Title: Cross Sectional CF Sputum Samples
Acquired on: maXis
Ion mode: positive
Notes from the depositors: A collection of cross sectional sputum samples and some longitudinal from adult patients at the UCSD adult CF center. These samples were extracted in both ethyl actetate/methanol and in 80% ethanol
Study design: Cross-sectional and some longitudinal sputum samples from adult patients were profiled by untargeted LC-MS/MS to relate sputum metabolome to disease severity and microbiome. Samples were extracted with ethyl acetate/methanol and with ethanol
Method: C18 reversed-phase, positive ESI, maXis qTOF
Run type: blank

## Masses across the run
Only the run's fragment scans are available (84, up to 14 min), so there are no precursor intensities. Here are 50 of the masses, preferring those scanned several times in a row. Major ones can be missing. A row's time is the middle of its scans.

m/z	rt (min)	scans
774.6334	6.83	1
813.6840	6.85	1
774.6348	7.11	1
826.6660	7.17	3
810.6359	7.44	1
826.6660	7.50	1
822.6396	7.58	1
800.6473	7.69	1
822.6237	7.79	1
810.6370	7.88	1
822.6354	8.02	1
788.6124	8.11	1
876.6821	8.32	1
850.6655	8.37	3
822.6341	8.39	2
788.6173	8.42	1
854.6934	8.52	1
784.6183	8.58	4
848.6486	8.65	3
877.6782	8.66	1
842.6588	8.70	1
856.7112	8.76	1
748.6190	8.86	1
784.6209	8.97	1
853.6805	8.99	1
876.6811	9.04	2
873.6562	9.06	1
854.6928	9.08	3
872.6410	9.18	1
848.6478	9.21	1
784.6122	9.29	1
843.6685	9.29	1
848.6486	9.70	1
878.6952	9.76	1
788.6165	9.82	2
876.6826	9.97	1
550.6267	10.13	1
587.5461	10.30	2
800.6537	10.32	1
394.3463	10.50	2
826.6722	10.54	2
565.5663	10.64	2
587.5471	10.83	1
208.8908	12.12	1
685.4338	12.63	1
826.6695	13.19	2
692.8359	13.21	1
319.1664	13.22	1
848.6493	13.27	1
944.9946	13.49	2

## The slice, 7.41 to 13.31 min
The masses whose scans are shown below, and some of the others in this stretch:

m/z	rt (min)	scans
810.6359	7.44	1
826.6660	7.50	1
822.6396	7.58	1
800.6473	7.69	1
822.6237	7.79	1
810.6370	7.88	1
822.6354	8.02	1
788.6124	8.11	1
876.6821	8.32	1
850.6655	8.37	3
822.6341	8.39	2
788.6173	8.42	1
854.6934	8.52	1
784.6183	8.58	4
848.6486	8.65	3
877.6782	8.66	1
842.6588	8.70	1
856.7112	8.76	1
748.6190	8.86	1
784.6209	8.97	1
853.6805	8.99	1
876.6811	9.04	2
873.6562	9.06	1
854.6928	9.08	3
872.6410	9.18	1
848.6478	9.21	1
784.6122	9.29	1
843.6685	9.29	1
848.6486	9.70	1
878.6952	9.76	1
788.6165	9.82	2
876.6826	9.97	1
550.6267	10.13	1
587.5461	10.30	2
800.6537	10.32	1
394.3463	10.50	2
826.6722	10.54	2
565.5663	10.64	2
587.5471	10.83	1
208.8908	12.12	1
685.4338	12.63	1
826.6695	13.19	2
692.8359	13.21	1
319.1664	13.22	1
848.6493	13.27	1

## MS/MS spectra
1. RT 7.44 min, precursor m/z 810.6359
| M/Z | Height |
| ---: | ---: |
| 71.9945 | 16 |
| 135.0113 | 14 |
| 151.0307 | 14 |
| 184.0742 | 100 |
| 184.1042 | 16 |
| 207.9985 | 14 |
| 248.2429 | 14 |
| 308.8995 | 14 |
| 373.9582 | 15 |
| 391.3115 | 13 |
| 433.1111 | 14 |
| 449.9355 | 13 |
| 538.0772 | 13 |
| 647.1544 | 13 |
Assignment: Ion formula probably C47H89NO7P+.

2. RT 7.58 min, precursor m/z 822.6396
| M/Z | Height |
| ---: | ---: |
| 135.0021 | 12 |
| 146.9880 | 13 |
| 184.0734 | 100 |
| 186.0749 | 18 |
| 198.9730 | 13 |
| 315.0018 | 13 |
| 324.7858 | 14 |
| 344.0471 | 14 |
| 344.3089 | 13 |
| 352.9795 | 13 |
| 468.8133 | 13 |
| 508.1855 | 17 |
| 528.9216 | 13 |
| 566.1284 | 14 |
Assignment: Ion formula probably C46H90NNaO7P+. Another ion of the same compound would help confirm this.

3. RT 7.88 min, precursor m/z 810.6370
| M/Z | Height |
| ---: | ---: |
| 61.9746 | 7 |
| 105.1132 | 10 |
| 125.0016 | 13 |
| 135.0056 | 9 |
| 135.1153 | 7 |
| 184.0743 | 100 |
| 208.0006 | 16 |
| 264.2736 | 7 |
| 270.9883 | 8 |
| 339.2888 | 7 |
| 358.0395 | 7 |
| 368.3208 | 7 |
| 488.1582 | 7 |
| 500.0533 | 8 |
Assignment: Ion formula probably C47H89NO7P+.
Fragment ions:
208.0006 C5H7NO6P+
339.2888 C21H39O3+

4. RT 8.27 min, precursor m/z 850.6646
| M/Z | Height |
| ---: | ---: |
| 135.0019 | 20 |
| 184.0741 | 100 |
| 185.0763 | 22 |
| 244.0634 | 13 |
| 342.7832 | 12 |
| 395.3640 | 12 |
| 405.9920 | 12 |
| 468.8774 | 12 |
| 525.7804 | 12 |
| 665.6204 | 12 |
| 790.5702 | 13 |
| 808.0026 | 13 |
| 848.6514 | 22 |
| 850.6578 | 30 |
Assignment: Lipid: PC O-42:5 (C50H92NO7P, [M+H]+). Only the total of carbons and double bonds is known.
Fragment ions:
665.6204 C46H81O2+

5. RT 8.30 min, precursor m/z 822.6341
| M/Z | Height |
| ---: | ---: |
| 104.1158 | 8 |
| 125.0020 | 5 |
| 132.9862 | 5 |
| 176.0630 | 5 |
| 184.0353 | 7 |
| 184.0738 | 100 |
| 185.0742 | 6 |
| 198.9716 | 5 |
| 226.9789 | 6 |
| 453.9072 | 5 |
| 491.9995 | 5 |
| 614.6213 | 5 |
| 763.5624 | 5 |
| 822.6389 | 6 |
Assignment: Lipid PC O-40:5 (C48H88NO7P, [M+H]+); chains and positions are not fixed.
Fragment ions:
614.6213 C42H80NO+
763.5624 C45H80O7P+ (C3H9N lost)
822.6389 precursor

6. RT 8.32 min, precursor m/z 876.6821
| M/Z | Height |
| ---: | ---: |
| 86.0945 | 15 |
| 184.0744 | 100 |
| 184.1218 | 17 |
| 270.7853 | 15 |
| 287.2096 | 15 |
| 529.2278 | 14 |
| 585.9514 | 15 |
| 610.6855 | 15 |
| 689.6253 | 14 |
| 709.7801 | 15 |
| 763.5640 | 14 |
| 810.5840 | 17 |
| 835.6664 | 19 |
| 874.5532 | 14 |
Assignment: Level 3: PC O-44:6 | C52H94NO7P | [M+H]+. Only the total of carbons and double bonds is known.
Fragment ions:
763.5640 C45H80O7P+

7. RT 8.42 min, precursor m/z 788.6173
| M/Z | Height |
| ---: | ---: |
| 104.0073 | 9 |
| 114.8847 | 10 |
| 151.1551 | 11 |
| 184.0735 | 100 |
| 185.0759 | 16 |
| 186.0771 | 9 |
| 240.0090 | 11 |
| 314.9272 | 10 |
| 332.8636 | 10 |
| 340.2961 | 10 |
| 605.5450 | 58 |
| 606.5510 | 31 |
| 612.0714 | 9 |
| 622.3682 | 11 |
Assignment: Level 3: PC 36:1 | C44H86NO8P | [M+H]+. Only the total of carbons and double bonds is known.

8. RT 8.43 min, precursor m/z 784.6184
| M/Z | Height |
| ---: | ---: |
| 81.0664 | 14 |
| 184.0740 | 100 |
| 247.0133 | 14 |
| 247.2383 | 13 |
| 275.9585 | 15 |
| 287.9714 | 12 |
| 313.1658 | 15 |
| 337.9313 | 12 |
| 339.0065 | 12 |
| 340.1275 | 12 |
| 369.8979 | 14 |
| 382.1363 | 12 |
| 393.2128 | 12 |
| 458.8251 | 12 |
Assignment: Formula only (level 4): ion C45H87NO7P+; adduct uncertain.

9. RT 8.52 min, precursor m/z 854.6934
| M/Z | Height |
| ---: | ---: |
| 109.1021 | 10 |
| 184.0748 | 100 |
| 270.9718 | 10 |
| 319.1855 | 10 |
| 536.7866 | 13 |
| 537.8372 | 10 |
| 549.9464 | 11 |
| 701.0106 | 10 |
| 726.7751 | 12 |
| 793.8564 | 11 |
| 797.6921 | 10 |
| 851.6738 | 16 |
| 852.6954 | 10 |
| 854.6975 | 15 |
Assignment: Ion formula probably C50H97NO7P+. A better scan would help confirm this.

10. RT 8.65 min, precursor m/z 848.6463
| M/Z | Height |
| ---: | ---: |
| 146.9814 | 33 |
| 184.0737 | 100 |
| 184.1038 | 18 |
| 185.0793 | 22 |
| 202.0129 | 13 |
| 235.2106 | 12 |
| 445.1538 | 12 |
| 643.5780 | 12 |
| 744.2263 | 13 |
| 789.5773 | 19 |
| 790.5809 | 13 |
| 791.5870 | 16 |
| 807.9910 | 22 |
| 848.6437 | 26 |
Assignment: Ion formula probably C50H91NO7P+. A better scan would help confirm this.

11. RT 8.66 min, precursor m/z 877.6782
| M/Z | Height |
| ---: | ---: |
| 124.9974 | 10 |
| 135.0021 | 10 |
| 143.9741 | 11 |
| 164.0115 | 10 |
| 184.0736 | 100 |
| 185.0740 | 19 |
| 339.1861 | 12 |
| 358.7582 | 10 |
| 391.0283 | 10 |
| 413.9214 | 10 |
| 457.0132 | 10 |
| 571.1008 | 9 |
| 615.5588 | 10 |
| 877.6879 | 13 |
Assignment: A weak lead: SM 46:6;O3, C51H93N2O7P, [M+H]+.
Fragment ions:
124.9974 C4HN2O3+
164.0115 C4H7NO4P+
877.6879 precursor

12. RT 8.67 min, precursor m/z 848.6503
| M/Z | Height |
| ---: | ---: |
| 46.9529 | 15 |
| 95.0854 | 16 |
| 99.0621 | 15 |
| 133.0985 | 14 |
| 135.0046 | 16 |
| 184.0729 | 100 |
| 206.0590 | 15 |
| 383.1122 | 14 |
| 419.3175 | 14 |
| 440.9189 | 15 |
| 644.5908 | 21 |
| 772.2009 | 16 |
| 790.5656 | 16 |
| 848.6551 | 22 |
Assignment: ether phosphatidylcholine; PC O-42:6; C50H90NO7P; [M+H]+. Sum composition; the individual chains are not resolved.
Fragment ions:
95.0854 C7H11+
419.3175 C26H43O4+
848.6551 precursor

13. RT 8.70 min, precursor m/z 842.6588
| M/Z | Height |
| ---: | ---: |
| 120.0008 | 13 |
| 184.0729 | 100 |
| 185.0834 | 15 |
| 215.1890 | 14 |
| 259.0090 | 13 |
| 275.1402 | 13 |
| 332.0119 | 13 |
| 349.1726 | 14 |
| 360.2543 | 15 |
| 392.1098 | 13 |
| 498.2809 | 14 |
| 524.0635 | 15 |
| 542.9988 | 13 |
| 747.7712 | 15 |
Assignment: [M+H]+ of PC 40:2, C48H92NO8P (rule-based lipid annotation).
Fragment ions:
275.1402 C13H24O4P+
360.2543 C22H34NO3+

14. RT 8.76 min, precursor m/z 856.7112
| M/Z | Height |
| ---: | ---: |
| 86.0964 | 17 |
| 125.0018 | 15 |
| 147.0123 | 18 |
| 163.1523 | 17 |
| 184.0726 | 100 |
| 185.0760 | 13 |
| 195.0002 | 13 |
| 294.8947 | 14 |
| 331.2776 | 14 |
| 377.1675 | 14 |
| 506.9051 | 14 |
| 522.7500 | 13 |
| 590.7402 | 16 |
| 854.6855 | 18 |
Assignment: ether phosphatidylcholine; PC O-42:2; C50H98NO7P; [M+H]+. Sum composition; the individual chains are not resolved.
Fragment ions:
86.0964 C5H12N+

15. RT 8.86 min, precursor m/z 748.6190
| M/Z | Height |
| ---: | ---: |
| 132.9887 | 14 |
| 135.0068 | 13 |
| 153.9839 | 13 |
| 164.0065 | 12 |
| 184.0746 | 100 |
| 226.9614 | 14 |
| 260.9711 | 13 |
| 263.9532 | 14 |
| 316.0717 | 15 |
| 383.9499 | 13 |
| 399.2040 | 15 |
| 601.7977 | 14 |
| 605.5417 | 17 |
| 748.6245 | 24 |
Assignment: Level 3: PC O-34:0 | C42H86NO7P | [M+H]+. Sum composition; the individual chains are not resolved.

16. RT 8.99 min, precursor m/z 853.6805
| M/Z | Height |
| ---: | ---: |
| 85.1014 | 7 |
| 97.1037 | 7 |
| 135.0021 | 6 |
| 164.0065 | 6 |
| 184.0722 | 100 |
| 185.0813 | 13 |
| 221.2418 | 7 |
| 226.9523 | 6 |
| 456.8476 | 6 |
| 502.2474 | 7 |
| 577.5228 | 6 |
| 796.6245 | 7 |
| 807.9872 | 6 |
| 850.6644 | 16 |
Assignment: Ion formula probably C49H94N2O7P+.
Fragment ions:
85.1014 C6H13+
796.6245 C46H87NO7P+ (C3H7N lost)

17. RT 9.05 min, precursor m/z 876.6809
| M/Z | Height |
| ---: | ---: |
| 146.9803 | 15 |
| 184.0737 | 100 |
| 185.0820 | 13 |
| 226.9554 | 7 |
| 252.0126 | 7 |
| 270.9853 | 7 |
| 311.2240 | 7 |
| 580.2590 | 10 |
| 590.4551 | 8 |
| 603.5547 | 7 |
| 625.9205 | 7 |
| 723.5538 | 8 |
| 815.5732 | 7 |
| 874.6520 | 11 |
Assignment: Probably PC O-44:6, C52H94NO7P, as [M+H]+.
Fragment ions:
590.4551 C32H65NO6P+

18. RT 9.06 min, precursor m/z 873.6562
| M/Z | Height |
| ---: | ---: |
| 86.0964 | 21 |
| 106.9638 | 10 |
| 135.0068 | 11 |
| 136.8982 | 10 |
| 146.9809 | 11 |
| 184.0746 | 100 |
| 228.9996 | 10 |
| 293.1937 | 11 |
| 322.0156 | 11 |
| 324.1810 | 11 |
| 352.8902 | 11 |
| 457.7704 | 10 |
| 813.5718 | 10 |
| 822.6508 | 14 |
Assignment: Ion formula probably C52H91NO7P+. The selected precursor is its M+1 isotope peak.

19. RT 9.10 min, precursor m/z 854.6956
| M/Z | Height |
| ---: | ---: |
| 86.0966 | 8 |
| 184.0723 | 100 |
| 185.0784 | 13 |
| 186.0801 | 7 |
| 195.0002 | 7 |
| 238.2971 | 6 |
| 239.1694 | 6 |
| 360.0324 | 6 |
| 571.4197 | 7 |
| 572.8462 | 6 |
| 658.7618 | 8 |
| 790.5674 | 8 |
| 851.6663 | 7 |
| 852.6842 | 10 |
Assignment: ether phosphatidylcholine; PC O-42:3; C50H96NO7P; [M+H]+.
Fragment ions:
86.0966 C5H12N+

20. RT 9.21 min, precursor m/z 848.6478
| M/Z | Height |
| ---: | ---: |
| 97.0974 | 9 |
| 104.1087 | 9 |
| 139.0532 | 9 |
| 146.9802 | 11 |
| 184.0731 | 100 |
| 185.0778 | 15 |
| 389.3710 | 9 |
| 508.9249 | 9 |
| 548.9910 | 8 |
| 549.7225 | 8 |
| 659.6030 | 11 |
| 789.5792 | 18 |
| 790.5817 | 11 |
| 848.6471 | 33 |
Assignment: A weak lead: PC O-42:6, C50H90NO7P, [M+H]+. A better scan would help confirm this.
Fragment ions:
139.0532 C11H7+
789.5792 C47H82O7P+ (C3H9N lost)
790.5817 C47H83O7P+•
848.6471 precursor

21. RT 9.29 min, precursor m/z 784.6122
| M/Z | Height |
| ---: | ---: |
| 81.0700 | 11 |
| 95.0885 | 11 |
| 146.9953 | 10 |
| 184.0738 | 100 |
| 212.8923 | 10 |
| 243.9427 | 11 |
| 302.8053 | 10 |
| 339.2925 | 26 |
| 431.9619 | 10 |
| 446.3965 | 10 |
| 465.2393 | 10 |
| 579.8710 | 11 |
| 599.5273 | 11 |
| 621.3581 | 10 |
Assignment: Unknown.

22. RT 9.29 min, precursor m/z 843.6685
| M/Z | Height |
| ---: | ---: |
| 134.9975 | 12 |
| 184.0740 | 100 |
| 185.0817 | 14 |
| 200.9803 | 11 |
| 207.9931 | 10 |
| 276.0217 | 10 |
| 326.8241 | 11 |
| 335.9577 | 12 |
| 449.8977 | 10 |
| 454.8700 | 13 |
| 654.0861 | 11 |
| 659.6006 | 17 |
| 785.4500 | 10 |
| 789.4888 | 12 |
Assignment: A weak lead: PC 40:2, C48H92NO8P, [M+H]+. The selected precursor is its M+1 isotope peak.

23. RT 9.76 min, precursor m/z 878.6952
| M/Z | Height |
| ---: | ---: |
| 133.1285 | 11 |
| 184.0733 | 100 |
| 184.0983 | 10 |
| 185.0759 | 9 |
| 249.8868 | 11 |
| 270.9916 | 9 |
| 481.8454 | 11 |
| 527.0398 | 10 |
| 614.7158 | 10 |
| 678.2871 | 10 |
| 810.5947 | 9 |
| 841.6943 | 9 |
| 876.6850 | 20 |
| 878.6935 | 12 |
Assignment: [M+H]+ of PC O-44:5, C52H96NO7P (rule-based lipid annotation). Sum composition; the individual chains are not resolved.

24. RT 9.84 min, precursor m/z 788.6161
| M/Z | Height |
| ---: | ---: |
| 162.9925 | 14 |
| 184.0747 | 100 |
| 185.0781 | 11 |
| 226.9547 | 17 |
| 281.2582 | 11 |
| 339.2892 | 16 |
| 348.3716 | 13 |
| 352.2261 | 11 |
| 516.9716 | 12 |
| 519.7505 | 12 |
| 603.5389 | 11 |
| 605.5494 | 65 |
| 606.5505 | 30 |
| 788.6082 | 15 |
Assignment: Level 3: PC 36:1 | C44H86NO8P | [M+H]+. Only the total of carbons and double bonds is known.
Fragment ions:
339.2892 C21H39O3+
605.5494 C39H73O4+
788.6082 precursor

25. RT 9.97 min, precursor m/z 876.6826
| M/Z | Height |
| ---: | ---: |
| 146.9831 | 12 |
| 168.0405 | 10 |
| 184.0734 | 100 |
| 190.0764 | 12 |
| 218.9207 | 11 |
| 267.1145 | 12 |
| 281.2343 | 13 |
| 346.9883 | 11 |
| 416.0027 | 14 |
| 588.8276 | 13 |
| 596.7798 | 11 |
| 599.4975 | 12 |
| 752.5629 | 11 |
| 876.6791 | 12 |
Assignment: Probably PC O-44:6, C52H94NO7P, as [M+H]+.
Fragment ions:
146.9831 C4H4O4P+
168.0405 C8H8O4+•
267.1145 C14H20O3P+
752.5629 C43H79NO7P+
876.6791 precursor

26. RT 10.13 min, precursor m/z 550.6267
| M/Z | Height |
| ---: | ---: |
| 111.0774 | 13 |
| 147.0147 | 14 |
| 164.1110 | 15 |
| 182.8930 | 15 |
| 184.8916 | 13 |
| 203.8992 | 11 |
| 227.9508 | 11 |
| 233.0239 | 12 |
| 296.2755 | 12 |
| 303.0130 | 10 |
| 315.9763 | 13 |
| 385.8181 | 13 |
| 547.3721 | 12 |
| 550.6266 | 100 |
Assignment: Ion formula probably C38H80N+. Much of the strong signal is not assigned to this ion.

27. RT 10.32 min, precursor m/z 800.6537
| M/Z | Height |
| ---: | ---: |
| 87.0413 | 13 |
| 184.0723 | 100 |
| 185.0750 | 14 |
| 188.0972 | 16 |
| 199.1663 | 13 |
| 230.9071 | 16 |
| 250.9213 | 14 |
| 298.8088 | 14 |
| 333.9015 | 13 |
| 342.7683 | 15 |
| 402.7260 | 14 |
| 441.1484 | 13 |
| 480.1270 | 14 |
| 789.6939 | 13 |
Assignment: ether phosphatidylcholine; PC O-38:2; C46H90NO7P; [M+H]+. Only the total of carbons and double bonds is known.

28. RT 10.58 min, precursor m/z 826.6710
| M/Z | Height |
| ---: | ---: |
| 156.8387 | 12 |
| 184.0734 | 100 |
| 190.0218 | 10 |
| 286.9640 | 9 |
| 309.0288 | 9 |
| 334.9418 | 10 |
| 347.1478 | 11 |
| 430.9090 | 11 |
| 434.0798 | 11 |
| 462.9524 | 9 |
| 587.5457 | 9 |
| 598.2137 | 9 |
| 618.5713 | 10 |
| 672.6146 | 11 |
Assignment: Lipid: PC O-40:3 (C48H92NO7P, [M+H]+).

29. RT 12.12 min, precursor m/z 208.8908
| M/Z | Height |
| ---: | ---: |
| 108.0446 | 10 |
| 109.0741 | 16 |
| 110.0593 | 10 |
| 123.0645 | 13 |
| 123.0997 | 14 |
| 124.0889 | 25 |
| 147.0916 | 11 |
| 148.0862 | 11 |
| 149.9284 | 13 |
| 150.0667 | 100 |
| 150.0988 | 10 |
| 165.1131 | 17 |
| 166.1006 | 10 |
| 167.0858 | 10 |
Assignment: Unassigned.

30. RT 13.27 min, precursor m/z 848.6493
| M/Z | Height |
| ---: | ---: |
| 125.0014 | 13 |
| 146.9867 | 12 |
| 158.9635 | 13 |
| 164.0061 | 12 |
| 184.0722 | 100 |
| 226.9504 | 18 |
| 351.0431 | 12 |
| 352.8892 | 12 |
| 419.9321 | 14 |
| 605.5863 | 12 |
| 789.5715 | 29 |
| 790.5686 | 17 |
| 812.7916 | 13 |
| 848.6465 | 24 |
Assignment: Ion formula probably C48H92NNaO7P+. Another ion of the same compound would help confirm this.

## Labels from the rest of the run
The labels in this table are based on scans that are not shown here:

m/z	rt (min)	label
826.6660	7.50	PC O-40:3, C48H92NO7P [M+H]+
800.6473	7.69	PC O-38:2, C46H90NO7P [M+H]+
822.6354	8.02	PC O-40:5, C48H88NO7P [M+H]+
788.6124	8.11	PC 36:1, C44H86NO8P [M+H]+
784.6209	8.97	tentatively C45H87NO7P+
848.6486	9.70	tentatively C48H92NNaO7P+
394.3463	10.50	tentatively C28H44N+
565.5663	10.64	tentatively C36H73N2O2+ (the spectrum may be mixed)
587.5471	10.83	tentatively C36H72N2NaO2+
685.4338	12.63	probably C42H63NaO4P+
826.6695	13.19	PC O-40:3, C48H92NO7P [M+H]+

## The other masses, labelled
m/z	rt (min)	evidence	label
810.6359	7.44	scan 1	tentatively C47H89NO7P+
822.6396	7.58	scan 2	tentatively C46H90NNaO7P+
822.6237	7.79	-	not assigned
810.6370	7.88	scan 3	tentatively C47H89NO7P+
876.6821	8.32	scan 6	PC O-44:6, C52H94NO7P [M+H]+
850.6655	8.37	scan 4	PC O-42:5, C50H92NO7P [M+H]+
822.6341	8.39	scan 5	PC O-40:5, C48H88NO7P [M+H]+
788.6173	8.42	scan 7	PC 36:1, C44H86NO8P [M+H]+
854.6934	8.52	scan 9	tentatively C50H97NO7P+
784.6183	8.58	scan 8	C45H87NO7P+
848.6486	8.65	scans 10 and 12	PC O-42:6, C50H90NO7P [M+H]+
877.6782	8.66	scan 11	tentatively SM 46:6;O3, C51H93N2O7P [M+H]+
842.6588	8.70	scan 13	PC 40:2, C48H92NO8P [M+H]+
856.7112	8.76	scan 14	PC O-42:2, C50H98NO7P [M+H]+
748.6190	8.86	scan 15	PC O-34:0, C42H86NO7P [M+H]+
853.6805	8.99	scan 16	tentatively C49H94N2O7P+
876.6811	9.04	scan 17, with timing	likely PC O-44:6, C52H94NO7P [M+H]+, though it may just be [M+Na]+ of the molecule that gives 854.6928 (PC O-42:3)
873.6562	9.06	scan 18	perhaps an isotope peak of C52H91NO7P+
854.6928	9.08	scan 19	PC O-42:3, C50H96NO7P [M+H]+
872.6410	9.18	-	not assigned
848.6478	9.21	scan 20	tentatively PC O-42:6, C50H90NO7P [M+H]+
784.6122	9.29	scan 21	not assigned
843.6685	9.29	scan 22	perhaps an isotope peak of C48H93NO8P+
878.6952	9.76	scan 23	PC O-44:5, C52H96NO7P [M+H]+
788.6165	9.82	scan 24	PC 36:1, C44H86NO8P [M+H]+
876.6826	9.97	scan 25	likely PC O-44:6, C52H94NO7P [M+H]+
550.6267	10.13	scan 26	tentatively C38H80N+ (the spectrum may be mixed)
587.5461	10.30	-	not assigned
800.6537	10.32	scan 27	PC O-38:2, C46H90NO7P [M+H]+
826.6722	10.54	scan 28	PC O-40:3, C48H92NO7P [M+H]+
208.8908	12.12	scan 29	not assigned
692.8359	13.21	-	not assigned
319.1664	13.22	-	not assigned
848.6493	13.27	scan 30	tentatively C48H92NNaO7P+